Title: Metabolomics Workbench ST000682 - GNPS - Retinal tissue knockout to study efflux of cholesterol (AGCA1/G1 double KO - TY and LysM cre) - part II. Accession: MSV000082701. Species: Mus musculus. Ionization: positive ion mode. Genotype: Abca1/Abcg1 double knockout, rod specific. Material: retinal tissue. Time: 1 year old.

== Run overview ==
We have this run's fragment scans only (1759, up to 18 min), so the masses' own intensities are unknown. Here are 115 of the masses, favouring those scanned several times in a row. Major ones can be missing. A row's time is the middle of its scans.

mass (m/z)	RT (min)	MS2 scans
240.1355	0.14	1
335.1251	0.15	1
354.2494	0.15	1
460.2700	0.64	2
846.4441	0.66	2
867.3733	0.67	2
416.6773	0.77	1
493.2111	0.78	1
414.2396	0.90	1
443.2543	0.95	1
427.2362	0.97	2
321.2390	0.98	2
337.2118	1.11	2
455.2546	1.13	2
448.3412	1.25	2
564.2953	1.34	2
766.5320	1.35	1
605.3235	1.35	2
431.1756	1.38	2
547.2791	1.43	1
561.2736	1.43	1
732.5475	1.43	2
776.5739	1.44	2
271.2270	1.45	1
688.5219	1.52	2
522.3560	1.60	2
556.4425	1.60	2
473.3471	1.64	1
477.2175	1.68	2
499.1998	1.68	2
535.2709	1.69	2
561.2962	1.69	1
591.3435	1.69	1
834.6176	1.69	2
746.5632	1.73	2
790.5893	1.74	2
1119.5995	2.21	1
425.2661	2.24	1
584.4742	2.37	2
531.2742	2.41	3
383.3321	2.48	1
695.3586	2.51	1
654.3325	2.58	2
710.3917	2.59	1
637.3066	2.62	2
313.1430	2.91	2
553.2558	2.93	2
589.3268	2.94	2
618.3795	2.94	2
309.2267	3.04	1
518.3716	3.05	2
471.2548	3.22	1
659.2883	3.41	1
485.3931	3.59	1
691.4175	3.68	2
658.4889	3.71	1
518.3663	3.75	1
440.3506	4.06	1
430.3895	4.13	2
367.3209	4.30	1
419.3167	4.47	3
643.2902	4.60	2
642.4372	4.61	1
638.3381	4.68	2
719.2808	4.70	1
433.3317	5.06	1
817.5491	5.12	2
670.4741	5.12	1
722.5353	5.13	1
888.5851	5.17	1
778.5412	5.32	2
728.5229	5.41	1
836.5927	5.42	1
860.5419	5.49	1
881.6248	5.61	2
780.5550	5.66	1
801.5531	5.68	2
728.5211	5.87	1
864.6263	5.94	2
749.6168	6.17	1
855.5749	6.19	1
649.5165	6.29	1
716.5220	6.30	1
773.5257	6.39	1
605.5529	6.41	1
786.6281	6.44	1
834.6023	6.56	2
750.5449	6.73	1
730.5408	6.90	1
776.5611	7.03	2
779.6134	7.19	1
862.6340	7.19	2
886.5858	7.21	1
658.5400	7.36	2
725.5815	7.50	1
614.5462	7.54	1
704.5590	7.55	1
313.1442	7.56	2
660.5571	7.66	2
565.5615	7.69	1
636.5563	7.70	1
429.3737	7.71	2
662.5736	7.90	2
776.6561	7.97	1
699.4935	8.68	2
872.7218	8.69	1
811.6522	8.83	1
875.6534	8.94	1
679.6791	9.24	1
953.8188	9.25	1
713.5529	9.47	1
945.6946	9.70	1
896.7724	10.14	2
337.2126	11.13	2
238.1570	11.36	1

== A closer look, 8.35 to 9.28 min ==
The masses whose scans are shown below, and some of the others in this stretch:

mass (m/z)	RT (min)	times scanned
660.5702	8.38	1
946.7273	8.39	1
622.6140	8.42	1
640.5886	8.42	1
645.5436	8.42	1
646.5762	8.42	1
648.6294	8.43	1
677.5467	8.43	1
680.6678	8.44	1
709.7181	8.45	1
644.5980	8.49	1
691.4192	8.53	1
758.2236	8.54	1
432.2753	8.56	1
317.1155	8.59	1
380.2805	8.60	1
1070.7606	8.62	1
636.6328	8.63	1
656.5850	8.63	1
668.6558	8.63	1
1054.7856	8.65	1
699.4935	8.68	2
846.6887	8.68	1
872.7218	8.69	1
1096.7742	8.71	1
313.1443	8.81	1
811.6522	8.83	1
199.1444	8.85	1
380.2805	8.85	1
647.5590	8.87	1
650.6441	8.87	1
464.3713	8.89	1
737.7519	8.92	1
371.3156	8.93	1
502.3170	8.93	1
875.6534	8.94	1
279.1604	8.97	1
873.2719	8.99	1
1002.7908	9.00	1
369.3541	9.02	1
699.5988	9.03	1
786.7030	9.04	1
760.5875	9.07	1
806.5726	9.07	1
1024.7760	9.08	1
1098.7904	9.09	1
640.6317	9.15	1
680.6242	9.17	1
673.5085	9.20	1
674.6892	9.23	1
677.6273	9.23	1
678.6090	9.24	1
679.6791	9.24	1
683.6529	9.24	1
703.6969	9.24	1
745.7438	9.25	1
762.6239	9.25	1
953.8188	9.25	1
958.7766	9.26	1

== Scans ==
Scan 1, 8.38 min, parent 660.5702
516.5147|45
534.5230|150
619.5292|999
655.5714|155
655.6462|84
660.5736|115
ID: Lipid Cer 40:1;O2 (C40H79NO3, [M+K]+); chains and positions are not fixed. This ion alone may not settle the call. (p = 0.92).
Peaks: m/z 516.5147 C35H66NO+; m/z 534.5230 C35H68NO2+; m/z 660.5736 C40H79KNO3+ (precursor)

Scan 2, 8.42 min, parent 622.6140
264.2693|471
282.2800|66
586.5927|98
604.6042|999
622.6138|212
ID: Comes out with scan 1, and the two masses fit one molecule, C40H79NO3, as [M+K]+ there and [M+H]+ here. [M+H]+ of Cer 18:1;O2/22:0, C40H79NO3 (rule-based lipid annotation). Double-bond positions are not determined.
Peaks: m/z 264.2693 C18H34N+; m/z 282.2800 C18H36NO+; m/z 586.5927 C40H76NO+ (loss of 2 H2O); m/z 604.6042 C40H78NO2+ (loss of H2O); m/z 622.6138 C40H80NO3+ (precursor)

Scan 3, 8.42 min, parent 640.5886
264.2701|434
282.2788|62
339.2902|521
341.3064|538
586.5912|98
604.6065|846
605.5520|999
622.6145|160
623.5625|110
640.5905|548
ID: The ion is C39H78NO5+. (p = 1.00). Class: Glycerolipids.
Peaks: m/z 264.2701 C18H34N+; m/z 282.2788 C18H36NO+; m/z 339.2902 C21H39O3+; m/z 341.3064 C21H41O3+; m/z 605.5520 C39H73O4+ (loss of H2O + NH3); m/z 623.5625 C39H75O5+ (loss of NH3); m/z 640.5905 C39H78NO5+ (precursor)

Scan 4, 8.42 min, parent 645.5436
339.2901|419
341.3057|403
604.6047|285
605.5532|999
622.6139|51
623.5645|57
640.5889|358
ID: Likely formula C39H74O5 ([M+Na]+, ion C39H74NaO5+). (p = 0.99). Class: Glycerolipids.
Peaks: m/z 339.2901 C21H39O3+; m/z 341.3057 C21H41O3+; m/z 605.5532 C39H73O4+ (loss of HNaO)

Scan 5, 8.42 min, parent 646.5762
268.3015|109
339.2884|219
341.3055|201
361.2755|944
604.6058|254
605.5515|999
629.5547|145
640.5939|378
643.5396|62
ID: Likely inorganic or metal-containing ion. (p = 0.80)

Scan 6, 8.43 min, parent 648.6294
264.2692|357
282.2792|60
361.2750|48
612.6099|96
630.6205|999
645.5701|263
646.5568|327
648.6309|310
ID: ceramide; Cer 18:1;O2/24:1; C42H81NO3; [M+H]+. Double-bond positions are not determined.
Peaks: m/z 264.2692 C18H34N+; m/z 282.2792 C18H36NO+; m/z 612.6099 C42H78NO+ (loss of 2 H2O); m/z 630.6205 C42H80NO2+ (loss of H2O); m/z 648.6309 C42H82NO3+ (precursor)

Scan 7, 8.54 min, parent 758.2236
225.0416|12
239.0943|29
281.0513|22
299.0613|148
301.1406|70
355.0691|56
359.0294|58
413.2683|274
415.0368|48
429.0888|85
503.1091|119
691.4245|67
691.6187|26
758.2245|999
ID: Likely siloxane background ion. A better scan would help confirm this. (p = 0.93)

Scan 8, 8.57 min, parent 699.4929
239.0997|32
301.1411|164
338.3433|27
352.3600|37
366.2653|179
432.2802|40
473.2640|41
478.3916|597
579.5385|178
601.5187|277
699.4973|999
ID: Probably PA 34:0, C37H73O8P, as [M+Na]+. (p = 0.74).
Peaks: m/z 473.2640 C22H43NaO7P+; m/z 601.5187 C37H70NaO4+ (loss of H3PO4); m/z 699.4973 C37H73NaO8P+ (precursor)

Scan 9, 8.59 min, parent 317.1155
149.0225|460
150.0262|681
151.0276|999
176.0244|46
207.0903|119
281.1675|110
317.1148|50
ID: The ion is C16H22KO4+. Some main peaks are unassigned, so the spectrum may be mixed.

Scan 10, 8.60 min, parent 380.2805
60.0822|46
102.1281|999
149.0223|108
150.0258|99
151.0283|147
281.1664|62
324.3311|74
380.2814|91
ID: Ion formula probably C22H38NO4+. A better scan would help confirm this. (p = 0.79).
Peaks: m/z 102.1281 C6H16N+; m/z 380.2814 C22H38NO4+ (precursor)
Chance of each structure: CCCCCCNC(=O)OOC(C)Oc1ccc(C(C(C)C)C(C)C)cc1 as [M+H]+ (7%); CCC(C)(C)C(O)(C(=O)OCC[N+](CC)(CC)CC)c1ccc(OC)cc1 as [M]+ (4%); none of these (89%)

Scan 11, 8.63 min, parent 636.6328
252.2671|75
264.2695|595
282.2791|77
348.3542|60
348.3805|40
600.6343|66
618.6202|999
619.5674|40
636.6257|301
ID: The fragments point to ceramide: Cer 18:1;O2/23:0, C41H81NO3, [M+H]+. Double-bond positions are not determined.
Peaks: m/z 264.2695 C18H34N+; m/z 282.2791 C18H36NO+; m/z 618.6202 C41H80NO2+ (loss of H2O); m/z 636.6257 C41H82NO3+ (precursor)

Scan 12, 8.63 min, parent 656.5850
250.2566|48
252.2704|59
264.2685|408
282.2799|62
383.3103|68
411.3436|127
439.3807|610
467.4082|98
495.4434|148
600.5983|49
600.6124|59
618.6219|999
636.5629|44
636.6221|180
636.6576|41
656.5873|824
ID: Ion formula probably C39H78NO6+. A better scan would help confirm this.

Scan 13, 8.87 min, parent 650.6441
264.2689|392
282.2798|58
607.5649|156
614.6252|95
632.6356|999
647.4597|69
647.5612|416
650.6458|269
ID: [M+H]+ of Cer 18:1;O2/24:0, C42H83NO3 (rule-based lipid annotation). Double-bond positions are not determined.
Peaks: m/z 264.2689 C18H34N+; m/z 282.2798 C18H36NO+; m/z 614.6252 C42H80NO+ (loss of 2 H2O); m/z 632.6356 C42H82NO2+ (loss of H2O); m/z 650.6458 C42H84NO3+ (precursor)

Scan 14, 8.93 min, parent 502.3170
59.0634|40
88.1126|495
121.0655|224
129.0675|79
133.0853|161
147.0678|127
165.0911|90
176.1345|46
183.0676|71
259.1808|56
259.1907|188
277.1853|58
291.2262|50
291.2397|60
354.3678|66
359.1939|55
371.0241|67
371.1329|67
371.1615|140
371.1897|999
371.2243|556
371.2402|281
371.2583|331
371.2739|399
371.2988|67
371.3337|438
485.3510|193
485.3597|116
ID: By mass alone: 121.0655 C8H9O+, 88.1126 C5H14N+. Formula: undetermined. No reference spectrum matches.

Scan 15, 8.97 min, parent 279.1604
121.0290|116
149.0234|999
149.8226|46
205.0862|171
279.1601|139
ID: Likely formula C16H22O4 ([M+H]+, ion C16H23O4+). (p = 0.93). Class: Benzene and substituted derivatives.
Peaks: m/z 121.0290 C7H5O2+; m/z 149.0234 C8H5O3+; m/z 205.0862 C12H13O3+ (loss of C4H10O); m/z 279.1601 C16H23O4+ (precursor)

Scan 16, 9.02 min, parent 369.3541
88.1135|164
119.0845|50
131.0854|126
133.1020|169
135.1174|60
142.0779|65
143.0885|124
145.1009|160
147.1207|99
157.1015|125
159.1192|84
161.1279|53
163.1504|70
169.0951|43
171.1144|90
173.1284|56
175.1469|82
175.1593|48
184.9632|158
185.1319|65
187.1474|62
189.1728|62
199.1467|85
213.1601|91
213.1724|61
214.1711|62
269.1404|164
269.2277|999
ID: Ion formula probably C27H45+. May be an in-source fragment. (p = 0.58).
Peaks: m/z 131.0854 C10H11+; m/z 133.1020 C10H13+; m/z 135.1174 C10H15+; m/z 145.1009 C11H13+; m/z 157.1015 C12H13+; m/z 185.1319 C14H17+; m/z 269.2277 C20H29+

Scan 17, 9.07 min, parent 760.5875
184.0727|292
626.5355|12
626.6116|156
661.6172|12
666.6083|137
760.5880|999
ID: Fragments are those of a phosphatidylcholine. Mass fits PC 34:1, C42H82NO8P, as [M+H]+.
Peaks: m/z 626.6116 C39H80NO4+; m/z 760.5880 C42H83NO8P+ (precursor)

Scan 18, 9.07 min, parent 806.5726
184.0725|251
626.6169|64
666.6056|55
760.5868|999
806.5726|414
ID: Ion formula probably C46H81NO8P+.

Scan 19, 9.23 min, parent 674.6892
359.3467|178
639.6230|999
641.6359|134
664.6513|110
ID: Likely inorganic or metal-containing ion. (p = 0.80)

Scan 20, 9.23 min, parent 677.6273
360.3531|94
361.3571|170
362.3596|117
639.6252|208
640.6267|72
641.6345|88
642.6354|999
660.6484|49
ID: Likely inorganic or metal-containing ion. (p = 0.80)

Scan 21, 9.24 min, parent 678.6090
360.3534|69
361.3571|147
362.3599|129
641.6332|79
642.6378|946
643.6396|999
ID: Likely inorganic or metal-containing ion. (p = 0.65)

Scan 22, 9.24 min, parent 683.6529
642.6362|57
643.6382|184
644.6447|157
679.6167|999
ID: Likely inorganic or metal-containing ion. (p = 0.65)

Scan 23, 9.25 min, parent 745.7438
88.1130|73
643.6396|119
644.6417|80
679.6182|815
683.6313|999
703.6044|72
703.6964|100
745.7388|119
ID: Mass differences fit C3H6 to 703.6964. By mass alone: 88.1130 C5H14N+. Formula: undetermined. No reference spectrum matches.

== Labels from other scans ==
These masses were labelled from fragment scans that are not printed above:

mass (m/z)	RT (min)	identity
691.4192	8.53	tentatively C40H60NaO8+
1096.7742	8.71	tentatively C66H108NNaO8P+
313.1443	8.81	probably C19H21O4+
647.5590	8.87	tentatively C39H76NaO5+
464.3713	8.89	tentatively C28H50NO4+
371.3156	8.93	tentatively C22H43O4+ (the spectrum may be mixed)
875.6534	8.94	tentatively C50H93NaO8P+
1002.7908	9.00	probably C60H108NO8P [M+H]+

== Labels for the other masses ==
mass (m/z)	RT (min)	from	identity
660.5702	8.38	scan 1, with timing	probably [M+K]+ of the molecule that gives 622.6140 (Cer 18:1;O2/22:0)
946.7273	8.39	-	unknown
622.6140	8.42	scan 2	Cer 18:1;O2/22:0, C40H79NO3 [M+H]+
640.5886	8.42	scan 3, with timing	probably [M+NH4]+ of the molecule that gives 645.5436 (C39H74O5)
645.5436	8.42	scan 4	probably C39H74O5 [M+Na]+
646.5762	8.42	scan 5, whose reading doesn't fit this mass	unknown
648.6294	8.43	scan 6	Cer 18:1;O2/24:1, C42H81NO3 [M+H]+
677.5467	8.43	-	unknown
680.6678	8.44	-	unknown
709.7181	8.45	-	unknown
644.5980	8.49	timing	probably [M+Na]+ of the molecule that gives 622.6140 (Cer 18:1;O2/22:0)
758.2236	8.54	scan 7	probably a siloxane background ion
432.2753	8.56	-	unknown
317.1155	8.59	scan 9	probably C16H22KO4+ (the spectrum may be mixed)
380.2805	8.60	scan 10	tentatively C22H38NO4+
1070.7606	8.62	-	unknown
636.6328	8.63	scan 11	Cer 18:1;O2/23:0, C41H81NO3 [M+H]+
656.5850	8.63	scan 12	tentatively C39H78NO6+
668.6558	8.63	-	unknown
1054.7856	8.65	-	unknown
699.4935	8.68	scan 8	likely PA 34:0, C37H73O8P [M+Na]+
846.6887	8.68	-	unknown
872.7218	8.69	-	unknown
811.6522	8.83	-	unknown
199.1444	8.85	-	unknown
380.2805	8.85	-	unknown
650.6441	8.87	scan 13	Cer 18:1;O2/24:0, C42H83NO3 [M+H]+
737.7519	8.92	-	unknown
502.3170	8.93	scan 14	unknown
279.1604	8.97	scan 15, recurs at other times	probably C16H22O4 [M+H]+ (perhaps background, or a peak's tail)
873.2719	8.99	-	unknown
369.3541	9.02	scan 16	tentatively C27H45+
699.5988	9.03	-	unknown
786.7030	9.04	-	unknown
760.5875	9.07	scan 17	PC 34:1, C42H82NO8P [M+H]+
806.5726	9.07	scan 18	tentatively C46H81NO8P+
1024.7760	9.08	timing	probably [M+Na]+ of the molecule that gives 1002.7908 (C60H108NO8P)
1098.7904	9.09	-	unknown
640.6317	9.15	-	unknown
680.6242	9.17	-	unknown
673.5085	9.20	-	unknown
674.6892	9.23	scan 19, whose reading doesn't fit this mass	unknown
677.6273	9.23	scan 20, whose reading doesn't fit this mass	unknown
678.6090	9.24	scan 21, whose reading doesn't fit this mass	unknown
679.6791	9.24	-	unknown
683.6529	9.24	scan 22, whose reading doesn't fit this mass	unknown
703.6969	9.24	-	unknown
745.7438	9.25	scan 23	unknown
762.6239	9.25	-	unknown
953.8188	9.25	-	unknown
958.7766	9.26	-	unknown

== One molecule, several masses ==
- At 8.42 min, 3 masses probably come from one molecule, Cer 18:1;O2/22:0 (C40H79NO3): 622.6140 [M+H]+, 644.5980 [M+Na]+ and 660.5702 [M+K]+.
- At 8.42 min, 2 masses probably come from one molecule, C39H74O5: 645.5436 [M+Na]+ and 640.5886 [M+NH4]+.
- At 9.00 min, 2 masses probably come from one molecule, C60H108NO8P: 1002.7908 [M+H]+ and 1024.7760 [M+Na]+.